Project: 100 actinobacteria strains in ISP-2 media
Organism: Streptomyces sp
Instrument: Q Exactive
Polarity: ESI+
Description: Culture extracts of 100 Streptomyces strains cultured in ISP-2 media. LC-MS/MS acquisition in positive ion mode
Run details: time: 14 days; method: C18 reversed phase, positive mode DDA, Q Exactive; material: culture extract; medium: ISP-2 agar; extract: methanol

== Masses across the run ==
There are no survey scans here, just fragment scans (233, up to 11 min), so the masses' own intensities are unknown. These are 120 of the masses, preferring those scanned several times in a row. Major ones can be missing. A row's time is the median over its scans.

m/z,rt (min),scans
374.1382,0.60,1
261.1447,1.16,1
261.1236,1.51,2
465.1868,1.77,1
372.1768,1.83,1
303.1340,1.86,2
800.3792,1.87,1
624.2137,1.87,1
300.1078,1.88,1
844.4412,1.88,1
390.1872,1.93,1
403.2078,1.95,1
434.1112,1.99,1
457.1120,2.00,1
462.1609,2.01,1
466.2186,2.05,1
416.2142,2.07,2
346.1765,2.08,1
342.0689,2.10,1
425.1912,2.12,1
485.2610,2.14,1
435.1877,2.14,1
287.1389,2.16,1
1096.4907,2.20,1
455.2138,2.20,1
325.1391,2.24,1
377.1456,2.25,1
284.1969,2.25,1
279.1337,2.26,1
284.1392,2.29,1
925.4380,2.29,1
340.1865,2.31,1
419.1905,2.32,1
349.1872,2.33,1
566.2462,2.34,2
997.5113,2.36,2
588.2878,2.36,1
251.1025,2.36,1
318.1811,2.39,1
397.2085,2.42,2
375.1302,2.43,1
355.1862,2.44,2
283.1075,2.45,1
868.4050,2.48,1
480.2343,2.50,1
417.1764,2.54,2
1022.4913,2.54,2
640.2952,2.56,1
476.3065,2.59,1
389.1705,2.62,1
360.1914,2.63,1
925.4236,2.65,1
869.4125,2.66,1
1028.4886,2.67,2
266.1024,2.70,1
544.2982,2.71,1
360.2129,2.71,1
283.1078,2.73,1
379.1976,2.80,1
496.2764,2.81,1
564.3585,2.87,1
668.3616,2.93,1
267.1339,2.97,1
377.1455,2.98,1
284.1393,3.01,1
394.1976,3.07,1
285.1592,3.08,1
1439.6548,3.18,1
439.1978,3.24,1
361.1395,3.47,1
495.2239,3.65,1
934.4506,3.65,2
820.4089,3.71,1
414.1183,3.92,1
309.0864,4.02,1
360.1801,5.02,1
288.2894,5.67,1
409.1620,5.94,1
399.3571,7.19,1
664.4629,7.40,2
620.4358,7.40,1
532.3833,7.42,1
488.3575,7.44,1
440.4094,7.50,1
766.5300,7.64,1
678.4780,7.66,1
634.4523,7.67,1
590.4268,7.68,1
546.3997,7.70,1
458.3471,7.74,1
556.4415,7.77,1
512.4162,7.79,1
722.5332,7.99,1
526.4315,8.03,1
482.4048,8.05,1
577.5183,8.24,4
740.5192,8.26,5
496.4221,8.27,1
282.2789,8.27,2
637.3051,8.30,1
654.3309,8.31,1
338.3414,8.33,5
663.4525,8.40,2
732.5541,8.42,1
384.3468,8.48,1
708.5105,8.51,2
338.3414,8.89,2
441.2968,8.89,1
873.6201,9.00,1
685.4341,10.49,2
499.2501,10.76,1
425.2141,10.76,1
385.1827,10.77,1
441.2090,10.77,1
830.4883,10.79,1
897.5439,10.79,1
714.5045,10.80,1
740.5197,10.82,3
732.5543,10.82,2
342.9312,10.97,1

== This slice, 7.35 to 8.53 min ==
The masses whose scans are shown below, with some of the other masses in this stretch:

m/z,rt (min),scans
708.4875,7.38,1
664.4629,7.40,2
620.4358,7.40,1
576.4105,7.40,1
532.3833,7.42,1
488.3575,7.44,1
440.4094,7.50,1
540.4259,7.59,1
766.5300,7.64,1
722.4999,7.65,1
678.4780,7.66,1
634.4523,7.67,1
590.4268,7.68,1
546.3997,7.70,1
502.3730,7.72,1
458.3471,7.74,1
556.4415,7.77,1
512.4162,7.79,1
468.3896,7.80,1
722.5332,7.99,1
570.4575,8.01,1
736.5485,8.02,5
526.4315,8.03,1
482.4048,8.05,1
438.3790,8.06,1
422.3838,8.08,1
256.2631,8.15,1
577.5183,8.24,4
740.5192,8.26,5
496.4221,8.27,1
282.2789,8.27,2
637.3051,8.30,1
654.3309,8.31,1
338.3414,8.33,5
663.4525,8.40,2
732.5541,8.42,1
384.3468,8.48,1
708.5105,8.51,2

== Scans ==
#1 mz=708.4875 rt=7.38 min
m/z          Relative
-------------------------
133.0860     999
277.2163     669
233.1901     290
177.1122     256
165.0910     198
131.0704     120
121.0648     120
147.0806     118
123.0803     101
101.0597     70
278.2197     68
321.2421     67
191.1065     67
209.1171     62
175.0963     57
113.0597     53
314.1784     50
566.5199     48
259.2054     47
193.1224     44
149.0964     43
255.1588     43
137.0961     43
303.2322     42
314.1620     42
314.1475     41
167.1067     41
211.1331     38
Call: C36H70NO12+; most likely C36H66O12 as [M+NH4]+. No structure assigned. Estimated probability 0.88.
Candidates for C36H66O12 [M+NH4]+, with the chance of each:
Octoxynol-11, CC(C)(C)CC(C)(C)c1ccc(OCCOCCOCCOCCOCCOCCOCCOCCOCCOCCOCCO)cc1 44%
CCCCCCCCc1ccc(OCCOCCOCCOCCOCCOCCOCCOCCOCCOCCOCCO)cc1 20%
something else 36%
Peaks:
101.0597 C5H9O2+
113.0597 C6H9O2+
121.0648 C8H9O+
123.0803 C8H11O+
131.0704 C6H11O3+
133.0860 C6H13O3+
137.0961 C9H13O+
147.0806 C10H11O+
149.0964 C10H13O+
165.0910 C10H13O2+
167.1067 C10H15O2+
175.0963 C8H15O4+
177.1122 C8H17O4+
191.1065 C12H15O2+
193.1224 C12H17O2+
209.1171 C12H17O3+
233.1901 C16H25O+
255.1588 C14H23O4+
259.2054 C18H27O+
277.2163 C18H29O2+
303.2322 C20H31O2+
321.2421 C20H33O3+

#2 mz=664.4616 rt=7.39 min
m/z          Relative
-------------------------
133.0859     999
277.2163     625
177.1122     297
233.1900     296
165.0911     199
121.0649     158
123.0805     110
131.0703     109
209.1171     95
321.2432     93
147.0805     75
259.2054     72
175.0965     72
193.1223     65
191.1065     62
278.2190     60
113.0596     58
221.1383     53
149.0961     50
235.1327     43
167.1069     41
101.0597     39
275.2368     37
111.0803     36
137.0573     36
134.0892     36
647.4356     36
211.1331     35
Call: C34H66NO11+; most likely C34H62O11 as [M+NH4]+. No structure assigned. Estimated probability 0.96.
Candidates for C34H62O11 [M+NH4]+, with the chance of each:
Oxtoxynol-10, CC(C)(C)CC(C)(C)c1ccc(OCCOCCOCCOCCOCCOCCOCCOCCOCCOCCO)cc1 47%
CCCCCCCCc1ccc(OCCOCCOCCOCCOCCOCCOCCOCCOCCOCCO)cc1 9%
CCCCCC(C)(C)c1ccc(OCCOCCOCCOCCOCCOCCOCCOCCOCCOCCO)cc1 3%
something else 41%
Peaks:
113.0596 C6H9O2+
121.0649 C8H9O+
123.0805 C8H11O+
131.0703 C6H11O3+
133.0859 C6H13O3+
147.0805 C10H11O+
149.0961 C10H13O+
165.0911 C10H13O2+
167.1069 C10H15O2+
175.0965 C8H15O4+
177.1122 C8H17O4+
191.1065 C12H15O2+
193.1223 C12H17O2+
209.1171 C12H17O3+
221.1383 C10H21O5+
233.1900 C16H25O+
235.1327 C14H19O3+
259.2054 C18H27O+
277.2163 C18H29O2+
321.2432 C20H33O3+

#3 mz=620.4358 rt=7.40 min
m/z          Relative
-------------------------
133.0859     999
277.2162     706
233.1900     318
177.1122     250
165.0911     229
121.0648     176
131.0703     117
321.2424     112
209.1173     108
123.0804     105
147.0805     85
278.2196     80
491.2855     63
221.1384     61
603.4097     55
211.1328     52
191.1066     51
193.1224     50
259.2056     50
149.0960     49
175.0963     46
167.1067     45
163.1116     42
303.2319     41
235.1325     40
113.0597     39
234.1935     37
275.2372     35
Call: C32H62NO10+; most likely C32H58O10 as [M+NH4]+. No structure assigned. Estimated probability 0.99. Class: Benzene and substituted derivatives.
Candidates for C32H58O10 [M+NH4]+, with the chance of each:
Igepal CA, CC(C)(C)CC(C)(C)c1ccc(OCCOCCOCCOCCOCCOCCOCCOCCOCCO)cc1 44%
CCCCCCCCc1ccc(OCCOCCOCCOCCOCCOCCOCCOCCOCCO)cc1 14%
something else 42%
Peaks:
121.0648 C8H9O+
123.0804 C8H11O+
131.0703 C6H11O3+
133.0859 C6H13O3+
147.0805 C10H11O+
149.0960 C10H13O+
163.1116 C11H15O+
165.0911 C10H13O2+
167.1067 C10H15O2+
175.0963 C8H15O4+
177.1122 C8H17O4+
191.1066 C12H15O2+
193.1224 C12H17O2+
209.1173 C12H17O3+
211.1328 C12H19O3+
221.1384 C10H21O5+
233.1900 C16H25O+
259.2056 C18H27O+
277.2162 C18H29O2+
303.2319 C20H31O2+
321.2424 C20H33O3+
491.2855 C24H43O10+
603.4097 C32H59O10+ loss of NH3

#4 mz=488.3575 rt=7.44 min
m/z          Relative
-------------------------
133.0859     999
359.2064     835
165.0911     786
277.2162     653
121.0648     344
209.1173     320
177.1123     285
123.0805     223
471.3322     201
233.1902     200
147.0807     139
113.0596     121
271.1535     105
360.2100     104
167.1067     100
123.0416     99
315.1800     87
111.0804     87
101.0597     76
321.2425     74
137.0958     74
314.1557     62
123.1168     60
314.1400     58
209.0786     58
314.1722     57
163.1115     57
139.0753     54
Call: Likely CC(C)(C)CC(C)(C)c1ccc(OCCOCCOCCOCCOCCOCCO)cc1 (C26H46O7, [M+NH4]+). Estimated probability 0.70. Class: Benzene and substituted derivatives.
Candidates for C26H46O7 [M+NH4]+, with the chance of each:
CC(C)(C)CC(C)(C)c1ccc(OCCOCCOCCOCCOCCOCCO)cc1 70%
something else 30%
Peaks:
101.0597 C5H9O2+
111.0804 C7H11O+
113.0596 C6H9O2+
121.0648 C8H9O+
123.0805 C8H11O+
123.1168 C9H15+
137.0958 C9H13O+
139.0753 C8H11O2+
147.0807 C10H11O+
163.1115 C11H15O+
165.0911 C10H13O2+
167.1067 C10H15O2+
209.1173 C12H17O3+
233.1902 C16H25O+ (piece *CCOc1ccc(C(C)(C)CC(C)(C)C)cc1)
271.1535 C14H23O5+
315.1800 C16H27O6+
359.2064 C18H31O7+ (piece *c1ccc(OCCOCCOCCOCCOCCOCCO)cc1)
471.3322 C26H47O7+ loss of NH3

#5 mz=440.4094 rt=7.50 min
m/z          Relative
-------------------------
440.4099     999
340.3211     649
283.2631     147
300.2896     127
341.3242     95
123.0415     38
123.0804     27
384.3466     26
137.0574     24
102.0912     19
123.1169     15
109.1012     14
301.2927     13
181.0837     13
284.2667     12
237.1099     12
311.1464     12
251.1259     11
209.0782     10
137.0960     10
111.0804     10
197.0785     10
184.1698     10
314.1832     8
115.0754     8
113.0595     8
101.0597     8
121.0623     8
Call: C27H54NO3+; most likely C27H53NO3 as [M+H]+. No structure assigned. Estimated probability 0.94. Class: Fatty Acyls.
Candidates for C27H53NO3 [M+H]+, with the chance of each:
CCCCCCCCCCCCCCCC(=O)OCCN1C(C)(C)CC(O)CC1(C)C (in silico) 21%
something else 79%
Peaks:
123.0804 C8H11O+
283.2631 C18H35O2+
300.2896 C18H38NO2+
340.3211 C21H42NO2+
440.4099 precursor

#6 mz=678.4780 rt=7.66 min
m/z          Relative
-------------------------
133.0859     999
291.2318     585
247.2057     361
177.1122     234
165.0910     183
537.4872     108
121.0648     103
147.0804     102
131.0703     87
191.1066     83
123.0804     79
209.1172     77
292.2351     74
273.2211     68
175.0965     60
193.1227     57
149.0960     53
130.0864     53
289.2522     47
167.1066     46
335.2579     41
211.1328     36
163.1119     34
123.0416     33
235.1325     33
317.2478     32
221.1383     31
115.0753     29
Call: The ion is C35H68NO11+. Estimated probability 0.96. Class: Phenol ethers.
Peaks:
121.0648 C8H9O+
123.0804 C8H11O+
131.0703 C6H11O3+
133.0859 C6H13O3+
147.0804 C10H11O+
149.0960 C10H13O+
165.0910 C10H13O2+
167.1066 C10H15O2+
175.0965 C8H15O4+
177.1122 C8H17O4+
191.1066 C12H15O2+
193.1227 C12H17O2+
209.1172 C12H17O3+
247.2057 C17H27O+
273.2211 C19H29O+
289.2522 C20H33O+
291.2318 C19H31O2+
335.2579 C21H35O3+
537.4872 C34H65O4+

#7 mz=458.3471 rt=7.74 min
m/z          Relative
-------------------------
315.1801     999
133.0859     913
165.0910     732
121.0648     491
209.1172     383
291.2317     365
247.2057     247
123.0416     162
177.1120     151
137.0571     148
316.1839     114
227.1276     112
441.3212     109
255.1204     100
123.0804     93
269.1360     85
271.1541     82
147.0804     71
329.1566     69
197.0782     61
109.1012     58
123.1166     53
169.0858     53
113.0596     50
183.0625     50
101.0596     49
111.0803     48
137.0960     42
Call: C25H48NO6+; most likely C25H44O6 as [M+NH4]+. No structure assigned. Estimated probability 0.97. Class: Benzene and substituted derivatives.
Candidates for C25H44O6 [M+NH4]+, with the chance of each:
CCCCCCC(C)(C)c1ccc(OCCOCCOCCOCCOCCO)cc1 43%
CCCCCCCCCc1ccc(OCCOCCOCCOCCOCCO)cc1 11%
CCCCCC(C)(CC)c1ccc(OCCOCCOCCOCCOCCO)cc1 4%
CCC(C)CCC(CC)c1ccc(OCCOCCOCCOCCOCCO)cc1 4%
something else 38%
Peaks:
101.0596 C5H9O2+
109.1012 C8H13+
111.0803 C7H11O+
113.0596 C6H9O2+
121.0648 C8H9O+
123.0804 C8H11O+
123.1166 C9H15+
137.0960 C9H13O+
147.0804 C10H11O+
165.0910 C10H13O2+
169.0858 C9H13O3+
209.1172 C12H17O3+
227.1276 C12H19O4+
247.2057 C17H27O+
271.1541 C14H23O5+
315.1801 C16H27O6+
441.3212 C25H45O6+ loss of NH3

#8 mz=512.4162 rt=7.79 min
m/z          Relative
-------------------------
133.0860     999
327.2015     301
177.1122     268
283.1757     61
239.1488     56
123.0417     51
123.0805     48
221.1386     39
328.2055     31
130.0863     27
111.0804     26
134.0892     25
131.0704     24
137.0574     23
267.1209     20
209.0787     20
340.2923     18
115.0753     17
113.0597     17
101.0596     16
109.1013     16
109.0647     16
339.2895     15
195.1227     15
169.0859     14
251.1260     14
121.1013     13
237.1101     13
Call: C26H58NO8+; most likely C26H54O8 as [M+NH4]+. No structure assigned. Estimated probability 0.95. Class: Organooxygen compounds.
Candidates for C26H54O8 [M+NH4]+, with the chance of each:
Dodecylheptaglycol, CCCCCCCCCCCCOCCOCCOCCOCCOCCOCCOCCO 38%
CCCCCCCCCCC(C)OCCOCCOCCOCCOCCOCCOCCO (in silico) 4%
CCCCCCCC(CCCC)OCCOCCOCCOCCOCCOCCOCCO 4%
something else 54%
Peaks:
123.0805 C8H11O+
133.0860 C6H13O3+
177.1122 C8H17O4+
239.1488 C10H23O6+
283.1757 C12H27O7+
327.2015 C14H31O8+

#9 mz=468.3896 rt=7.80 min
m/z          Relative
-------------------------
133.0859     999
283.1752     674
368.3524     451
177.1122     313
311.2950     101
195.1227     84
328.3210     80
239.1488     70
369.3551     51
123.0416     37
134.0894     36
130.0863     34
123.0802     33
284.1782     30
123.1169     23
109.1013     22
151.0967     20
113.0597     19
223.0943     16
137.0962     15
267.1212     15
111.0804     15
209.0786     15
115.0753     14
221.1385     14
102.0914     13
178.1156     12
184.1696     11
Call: The ion is C24H54NO7+. Estimated probability 0.96. Class: Organooxygen compounds.
Peaks:
195.1227 C8H19O5+
239.1488 C10H23O6+
283.1752 C12H27O7+
368.3524 C23H46NO2+

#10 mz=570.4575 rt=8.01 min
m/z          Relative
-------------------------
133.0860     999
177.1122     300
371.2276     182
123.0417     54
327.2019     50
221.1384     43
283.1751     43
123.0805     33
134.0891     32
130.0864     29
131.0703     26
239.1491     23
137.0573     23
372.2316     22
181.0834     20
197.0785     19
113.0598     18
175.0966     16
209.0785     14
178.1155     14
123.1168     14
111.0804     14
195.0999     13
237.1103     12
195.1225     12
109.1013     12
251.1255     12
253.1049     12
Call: C29H64NO9+; most likely C29H60O9 as [M+NH4]+. No structure assigned. Estimated probability 0.92. Class: Organooxygen compounds.
Candidates for C29H60O9 [M+NH4]+, with the chance of each:
CCCCCCCCCCCC(C)OCCOCCOCCOCCOCCOCCOCCOCCO 27%
CCCCCCCCCCCCCOCCOCCOCCOCCOCCOCCOCCOCCO 18%
something else 55%
Peaks:
133.0860 C6H13O3+
177.1122 C8H17O4+
221.1384 C10H21O5+
283.1751 C12H27O7+
327.2019 C14H31O8+
371.2276 C16H35O9+

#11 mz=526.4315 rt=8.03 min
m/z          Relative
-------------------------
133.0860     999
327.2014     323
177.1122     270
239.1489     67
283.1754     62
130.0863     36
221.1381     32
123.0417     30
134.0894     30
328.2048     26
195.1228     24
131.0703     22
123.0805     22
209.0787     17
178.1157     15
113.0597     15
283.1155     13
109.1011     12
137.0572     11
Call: C27H60NO8+; most likely C27H56O8 as [M+NH4]+. No structure assigned. Estimated probability 0.98. Class: Organooxygen compounds.
Candidates for C27H56O8 [M+NH4]+, with the chance of each:
CCCCCCCCCCCCCOCCOCCOCCOCCOCCOCCOCCO 17%
CCCCCCCCCCCC(C)OCCOCCOCCOCCOCCOCCOCCO (in silico) 9%
something else 74%
Peaks:
239.1489 C10H23O6+
283.1754 C12H27O7+
327.2014 C14H31O8+

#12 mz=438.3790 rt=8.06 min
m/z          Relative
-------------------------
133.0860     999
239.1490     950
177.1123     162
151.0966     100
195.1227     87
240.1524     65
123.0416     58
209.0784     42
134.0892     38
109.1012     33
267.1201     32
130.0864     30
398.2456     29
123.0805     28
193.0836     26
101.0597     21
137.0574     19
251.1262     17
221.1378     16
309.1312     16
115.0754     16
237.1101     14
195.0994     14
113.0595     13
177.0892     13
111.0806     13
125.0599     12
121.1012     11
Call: C23H52NO6+; most likely C23H48O6 as [M+NH4]+. No structure assigned. Estimated probability 0.92. Class: Organooxygen compounds.
Candidates for C23H48O6 [M+NH4]+, with the chance of each:
2-[2-[2-[2-(2-tridecoxyethoxy)ethoxy]ethoxy]ethoxy]ethanol, CCCCCCCCCCCCCOCCOCCOCCOCCOCCO 13%
CCCCCCCCCCCC(C)OCCOCCOCCOCCOCCO (in silico) 12%
something else 75%
Peaks:
151.0966 C6H15O4+
195.1227 C8H19O5+
239.1490 C10H23O6+

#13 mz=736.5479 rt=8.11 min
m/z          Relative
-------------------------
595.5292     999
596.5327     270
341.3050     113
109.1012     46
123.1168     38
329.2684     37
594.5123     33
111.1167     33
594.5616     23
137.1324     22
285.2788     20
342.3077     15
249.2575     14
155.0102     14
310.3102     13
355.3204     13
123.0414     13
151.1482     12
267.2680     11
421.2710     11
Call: The ion is C39H79NO9P+. Estimated probability 0.95. Class: Glycerophospholipids.
Peaks:
109.1012 C8H13+
341.3050 C21H41O3+
595.5292 C37H71O5+

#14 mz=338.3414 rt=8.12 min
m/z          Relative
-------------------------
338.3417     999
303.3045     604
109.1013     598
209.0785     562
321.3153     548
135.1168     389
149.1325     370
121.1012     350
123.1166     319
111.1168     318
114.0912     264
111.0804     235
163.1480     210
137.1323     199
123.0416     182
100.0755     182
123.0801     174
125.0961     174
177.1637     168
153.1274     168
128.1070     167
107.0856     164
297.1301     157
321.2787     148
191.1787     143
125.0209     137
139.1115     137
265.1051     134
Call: A weak lead: FA 22:1 amide, C22H43NO, [M+H]+. Estimated probability 0.58.
Peaks:
100.0755 C5H10NO+
107.0856 C8H11+
109.1013 C8H13+
111.0804 C7H11O+
111.1168 C8H15+
114.0912 C6H12NO+
121.1012 C9H13+
123.0801 C8H11O+
123.1166 C9H15+
125.0961 C8H13O+
128.1070 C7H14NO+
135.1168 C10H15+
137.1323 C10H17+
139.1115 C9H15O+
149.1325 C11H17+
153.1274 C10H17O+
163.1480 C12H19+
177.1637 C13H21+
303.3045 C22H39+ loss of H2O + NH3
321.3153 C22H41O+ loss of NH3
338.3417 precursor

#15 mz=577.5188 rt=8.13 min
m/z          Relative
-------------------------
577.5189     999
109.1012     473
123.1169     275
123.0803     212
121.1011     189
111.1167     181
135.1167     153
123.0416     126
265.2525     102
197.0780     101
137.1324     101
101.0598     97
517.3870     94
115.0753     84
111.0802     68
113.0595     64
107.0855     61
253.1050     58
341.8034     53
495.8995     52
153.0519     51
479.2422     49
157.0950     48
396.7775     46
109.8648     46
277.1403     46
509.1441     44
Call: Tentative composition C37H69O4+. Estimated probability 0.87.
Peaks:
101.0598 C5H9O2+
107.0855 C8H11+
109.1012 C8H13+
111.0802 C7H11O+
111.1167 C8H15+
113.0595 C6H9O2+
115.0753 C6H11O2+
121.1011 C9H13+
123.0803 C8H11O+
123.1169 C9H15+
135.1167 C10H15+
137.1324 C10H17+
265.2525 C18H33O+
577.5189 precursor

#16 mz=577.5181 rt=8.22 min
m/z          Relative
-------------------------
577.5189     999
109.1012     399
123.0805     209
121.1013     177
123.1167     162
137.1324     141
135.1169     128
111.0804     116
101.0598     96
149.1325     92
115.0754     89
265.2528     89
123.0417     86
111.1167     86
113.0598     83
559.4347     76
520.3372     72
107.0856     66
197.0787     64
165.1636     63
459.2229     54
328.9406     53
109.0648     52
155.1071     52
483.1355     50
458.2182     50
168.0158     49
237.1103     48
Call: Tentative composition C37H69O4+. Estimated probability 0.75.
Peaks:
101.0598 C5H9O2+
107.0856 C8H11+
109.0648 C7H9O+
109.1012 C8H13+
111.0804 C7H11O+
111.1167 C8H15+
113.0598 C6H9O2+
115.0754 C6H11O2+
121.1013 C9H13+
123.0805 C8H11O+
123.1167 C9H15+
135.1169 C10H15+
137.1324 C10H17+
149.1325 C11H17+
155.1071 C9H15O2+
165.1636 C12H21+
265.2528 C18H33O+
577.5189 precursor

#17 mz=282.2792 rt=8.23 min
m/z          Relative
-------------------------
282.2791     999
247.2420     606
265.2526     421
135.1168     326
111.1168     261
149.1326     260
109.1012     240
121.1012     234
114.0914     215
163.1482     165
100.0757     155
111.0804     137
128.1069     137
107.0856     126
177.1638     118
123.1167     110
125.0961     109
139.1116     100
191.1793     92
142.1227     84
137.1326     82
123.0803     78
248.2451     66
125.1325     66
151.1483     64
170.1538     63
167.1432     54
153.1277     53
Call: A weak lead: FA 18:1 amide, C18H35NO, [M+H]+. Estimated probability 0.52.
Peaks:
100.0757 C5H10NO+
107.0856 C8H11+
109.1012 C8H13+
111.0804 C7H11O+
111.1168 C8H15+
114.0914 C6H12NO+
121.1012 C9H13+
123.0803 C8H11O+
123.1167 C9H15+
125.0961 C8H13O+
125.1325 C9H17+
128.1069 C7H14NO+
135.1168 C10H15+
137.1326 C10H17+
139.1116 C9H15O+
142.1227 C8H16NO+
149.1326 C11H17+
151.1483 C11H19+
153.1277 C10H17O+
167.1432 C11H19O+
170.1538 C10H20NO+
247.2420 C18H31+ loss of H2O + NH3
265.2526 C18H33O+ loss of NH3
282.2791 precursor

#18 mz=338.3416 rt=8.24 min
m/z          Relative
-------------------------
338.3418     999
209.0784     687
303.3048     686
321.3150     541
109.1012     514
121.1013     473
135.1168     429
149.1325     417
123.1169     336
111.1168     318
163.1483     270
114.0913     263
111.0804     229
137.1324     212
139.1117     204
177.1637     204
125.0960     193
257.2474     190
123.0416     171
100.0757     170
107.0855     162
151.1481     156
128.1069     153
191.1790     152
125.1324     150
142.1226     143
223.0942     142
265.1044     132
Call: A weak lead: FA 22:1 amide, C22H43NO, [M+H]+. Estimated probability 0.59.
Peaks:
100.0757 C5H10NO+
107.0855 C8H11+
109.1012 C8H13+
111.0804 C7H11O+
111.1168 C8H15+
114.0913 C6H12NO+
121.1013 C9H13+
123.1169 C9H15+
125.0960 C8H13O+
125.1324 C9H17+
128.1069 C7H14NO+
135.1168 C10H15+
137.1324 C10H17+
139.1117 C9H15O+
142.1226 C8H16NO+
149.1325 C11H17+
151.1481 C11H19+
163.1483 C12H19+
177.1637 C13H21+
303.3048 C22H39+ loss of H2O + NH3
321.3150 C22H41O+ loss of NH3
338.3418 precursor

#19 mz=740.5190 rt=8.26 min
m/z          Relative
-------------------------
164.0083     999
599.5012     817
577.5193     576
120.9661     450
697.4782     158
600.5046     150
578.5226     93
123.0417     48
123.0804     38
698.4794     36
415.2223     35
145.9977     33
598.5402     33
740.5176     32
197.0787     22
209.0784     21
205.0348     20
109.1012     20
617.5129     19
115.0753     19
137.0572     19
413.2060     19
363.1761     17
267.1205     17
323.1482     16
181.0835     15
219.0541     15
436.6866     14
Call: C39H76NNaO8P+; most likely C39H76NO8P as [M+Na]+. No structure assigned. Estimated probability 0.91. Class: Glycerophospholipids.
Peaks:
123.0417 C5H8NaO2+
164.0083 C2H8NNaO4P+
599.5012 C37H68NaO4+
697.4782 C37H71NaO8P+ loss of C2H5N
740.5176 precursor

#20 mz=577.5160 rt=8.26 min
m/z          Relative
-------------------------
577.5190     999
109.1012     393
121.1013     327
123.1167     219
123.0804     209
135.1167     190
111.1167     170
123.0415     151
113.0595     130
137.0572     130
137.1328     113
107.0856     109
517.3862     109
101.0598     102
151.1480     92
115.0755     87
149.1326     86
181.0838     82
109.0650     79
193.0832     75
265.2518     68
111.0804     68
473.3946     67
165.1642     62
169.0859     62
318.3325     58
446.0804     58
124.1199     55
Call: Tentative composition C37H69O4+. A better scan would help confirm this. Estimated probability 0.90.
Peaks:
101.0598 C5H9O2+
107.0856 C8H11+
109.0650 C7H9O+
109.1012 C8H13+
111.0804 C7H11O+
111.1167 C8H15+
113.0595 C6H9O2+
115.0755 C6H11O2+
121.1013 C9H13+
123.0804 C8H11O+
123.1167 C9H15+
135.1167 C10H15+
137.1328 C10H17+
149.1326 C11H17+
151.1480 C11H19+
165.1642 C12H21+
169.0859 C9H13O3+
265.2518 C18H33O+
577.5190 precursor

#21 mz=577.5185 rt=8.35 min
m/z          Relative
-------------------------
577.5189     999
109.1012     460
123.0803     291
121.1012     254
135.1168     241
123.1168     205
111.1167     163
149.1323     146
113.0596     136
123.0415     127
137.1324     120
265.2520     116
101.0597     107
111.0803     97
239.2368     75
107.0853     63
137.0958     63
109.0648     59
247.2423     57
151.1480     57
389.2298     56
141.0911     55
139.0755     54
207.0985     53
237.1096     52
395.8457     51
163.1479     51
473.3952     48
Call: Tentative composition C37H69O4+.
Peaks:
101.0597 C5H9O2+
107.0853 C8H11+
109.0648 C7H9O+
109.1012 C8H13+
111.0803 C7H11O+
111.1167 C8H15+
113.0596 C6H9O2+
121.1012 C9H13+
123.0803 C8H11O+
123.1168 C9H15+
135.1168 C10H15+
137.0958 C9H13O+
137.1324 C10H17+
139.0755 C8H11O2+
141.0911 C8H13O2+
149.1323 C11H17+
151.1480 C11H19+
163.1479 C12H19+
239.2368 C16H31O+
247.2423 C18H31+
265.2520 C18H33O+
577.5189 precursor

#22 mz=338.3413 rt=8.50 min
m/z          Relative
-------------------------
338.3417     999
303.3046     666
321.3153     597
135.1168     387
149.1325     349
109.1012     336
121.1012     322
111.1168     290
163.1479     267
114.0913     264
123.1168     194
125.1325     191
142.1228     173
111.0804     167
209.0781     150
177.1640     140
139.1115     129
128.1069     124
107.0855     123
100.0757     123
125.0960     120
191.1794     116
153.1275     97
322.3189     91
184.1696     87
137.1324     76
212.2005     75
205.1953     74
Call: Tentative: FA 22:1 amide (C22H43NO, [M+H]+). Class: fatty acid amide.
Peaks:
109.1012 C8H13+
111.1168 C8H15+
114.0913 C6H12NO+
121.1012 C9H13+
123.1168 C9H15+
125.1325 C9H17+
128.1069 C7H14NO+
135.1168 C10H15+
137.1324 C10H17+
139.1115 C9H15O+
142.1228 C8H16NO+
149.1325 C11H17+
153.1275 C10H17O+
163.1479 C12H19+
177.1640 C13H21+
184.1696 C11H22NO+
212.2005 C13H26NO+
303.3046 C22H39+ loss of H2O + NH3
321.3153 C22H41O+ loss of NH3
338.3417 precursor

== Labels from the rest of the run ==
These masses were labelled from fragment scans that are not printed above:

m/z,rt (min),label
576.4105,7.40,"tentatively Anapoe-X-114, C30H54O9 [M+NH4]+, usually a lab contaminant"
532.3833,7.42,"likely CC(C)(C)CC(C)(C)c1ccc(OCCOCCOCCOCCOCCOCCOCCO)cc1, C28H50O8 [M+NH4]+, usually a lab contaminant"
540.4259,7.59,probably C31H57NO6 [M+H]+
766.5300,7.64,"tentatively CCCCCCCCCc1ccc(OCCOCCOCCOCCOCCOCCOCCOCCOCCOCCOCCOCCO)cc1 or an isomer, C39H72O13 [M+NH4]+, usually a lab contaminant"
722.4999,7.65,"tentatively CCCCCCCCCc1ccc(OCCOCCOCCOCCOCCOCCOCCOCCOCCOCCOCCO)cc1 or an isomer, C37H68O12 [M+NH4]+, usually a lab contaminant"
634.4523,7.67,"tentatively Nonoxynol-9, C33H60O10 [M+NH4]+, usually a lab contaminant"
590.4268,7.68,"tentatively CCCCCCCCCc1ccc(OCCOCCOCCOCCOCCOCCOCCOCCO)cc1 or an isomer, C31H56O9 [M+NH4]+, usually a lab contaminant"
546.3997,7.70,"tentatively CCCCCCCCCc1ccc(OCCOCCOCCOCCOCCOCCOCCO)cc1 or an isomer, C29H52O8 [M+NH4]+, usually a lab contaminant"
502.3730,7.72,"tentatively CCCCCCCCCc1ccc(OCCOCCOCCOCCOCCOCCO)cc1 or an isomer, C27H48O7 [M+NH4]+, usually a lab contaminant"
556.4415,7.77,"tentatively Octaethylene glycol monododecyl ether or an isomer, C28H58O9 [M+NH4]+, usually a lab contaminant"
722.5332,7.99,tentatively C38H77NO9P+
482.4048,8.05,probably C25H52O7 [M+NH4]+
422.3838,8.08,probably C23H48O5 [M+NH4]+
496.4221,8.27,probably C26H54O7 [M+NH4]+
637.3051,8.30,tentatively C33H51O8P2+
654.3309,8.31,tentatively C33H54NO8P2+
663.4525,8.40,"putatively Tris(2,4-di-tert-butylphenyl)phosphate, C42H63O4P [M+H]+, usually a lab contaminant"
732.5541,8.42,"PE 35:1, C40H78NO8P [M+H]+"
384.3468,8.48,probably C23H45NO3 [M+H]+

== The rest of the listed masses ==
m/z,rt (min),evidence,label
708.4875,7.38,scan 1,"probably C36H66O12 [M+NH4]+, in a PEG-type series, so probably a contaminant"
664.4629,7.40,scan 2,"probably C34H62O11 [M+NH4]+, in a PEG-type series, so probably a contaminant"
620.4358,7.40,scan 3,"probably C32H58O10 [M+NH4]+, in a PEG-type series, so probably a contaminant"
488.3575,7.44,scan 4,"likely CC(C)(C)CC(C)(C)c1ccc(OCCOCCOCCOCCOCCOCCO)cc1, C26H46O7 [M+NH4]+, usually a lab contaminant"
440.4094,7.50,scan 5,probably C27H53NO3 [M+H]+
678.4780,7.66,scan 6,"C35H68NO11+, in a PEG-type series, so probably a contaminant"
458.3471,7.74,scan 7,"probably C25H44O6 [M+NH4]+, in a PEG-type series, so probably a contaminant"
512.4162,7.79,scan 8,probably C26H54O8 [M+NH4]+
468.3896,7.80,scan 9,C24H54NO7+
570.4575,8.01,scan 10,probably C29H60O9 [M+NH4]+
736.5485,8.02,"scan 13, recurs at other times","C39H79NO9P+ (perhaps background, or a peak's tail)"
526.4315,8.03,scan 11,probably C27H56O8 [M+NH4]+
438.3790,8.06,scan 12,probably C23H48O6 [M+NH4]+
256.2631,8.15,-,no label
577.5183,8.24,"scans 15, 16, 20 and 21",tentatively C37H69O4+
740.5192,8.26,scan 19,probably C39H76NO8P [M+Na]+
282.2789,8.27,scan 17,"tentatively FA 18:1 amide, C18H35NO [M+H]+, usually a lab contaminant"
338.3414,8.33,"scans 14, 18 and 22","tentatively FA 22:1 amide, C22H43NO [M+H]+, usually a lab contaminant"
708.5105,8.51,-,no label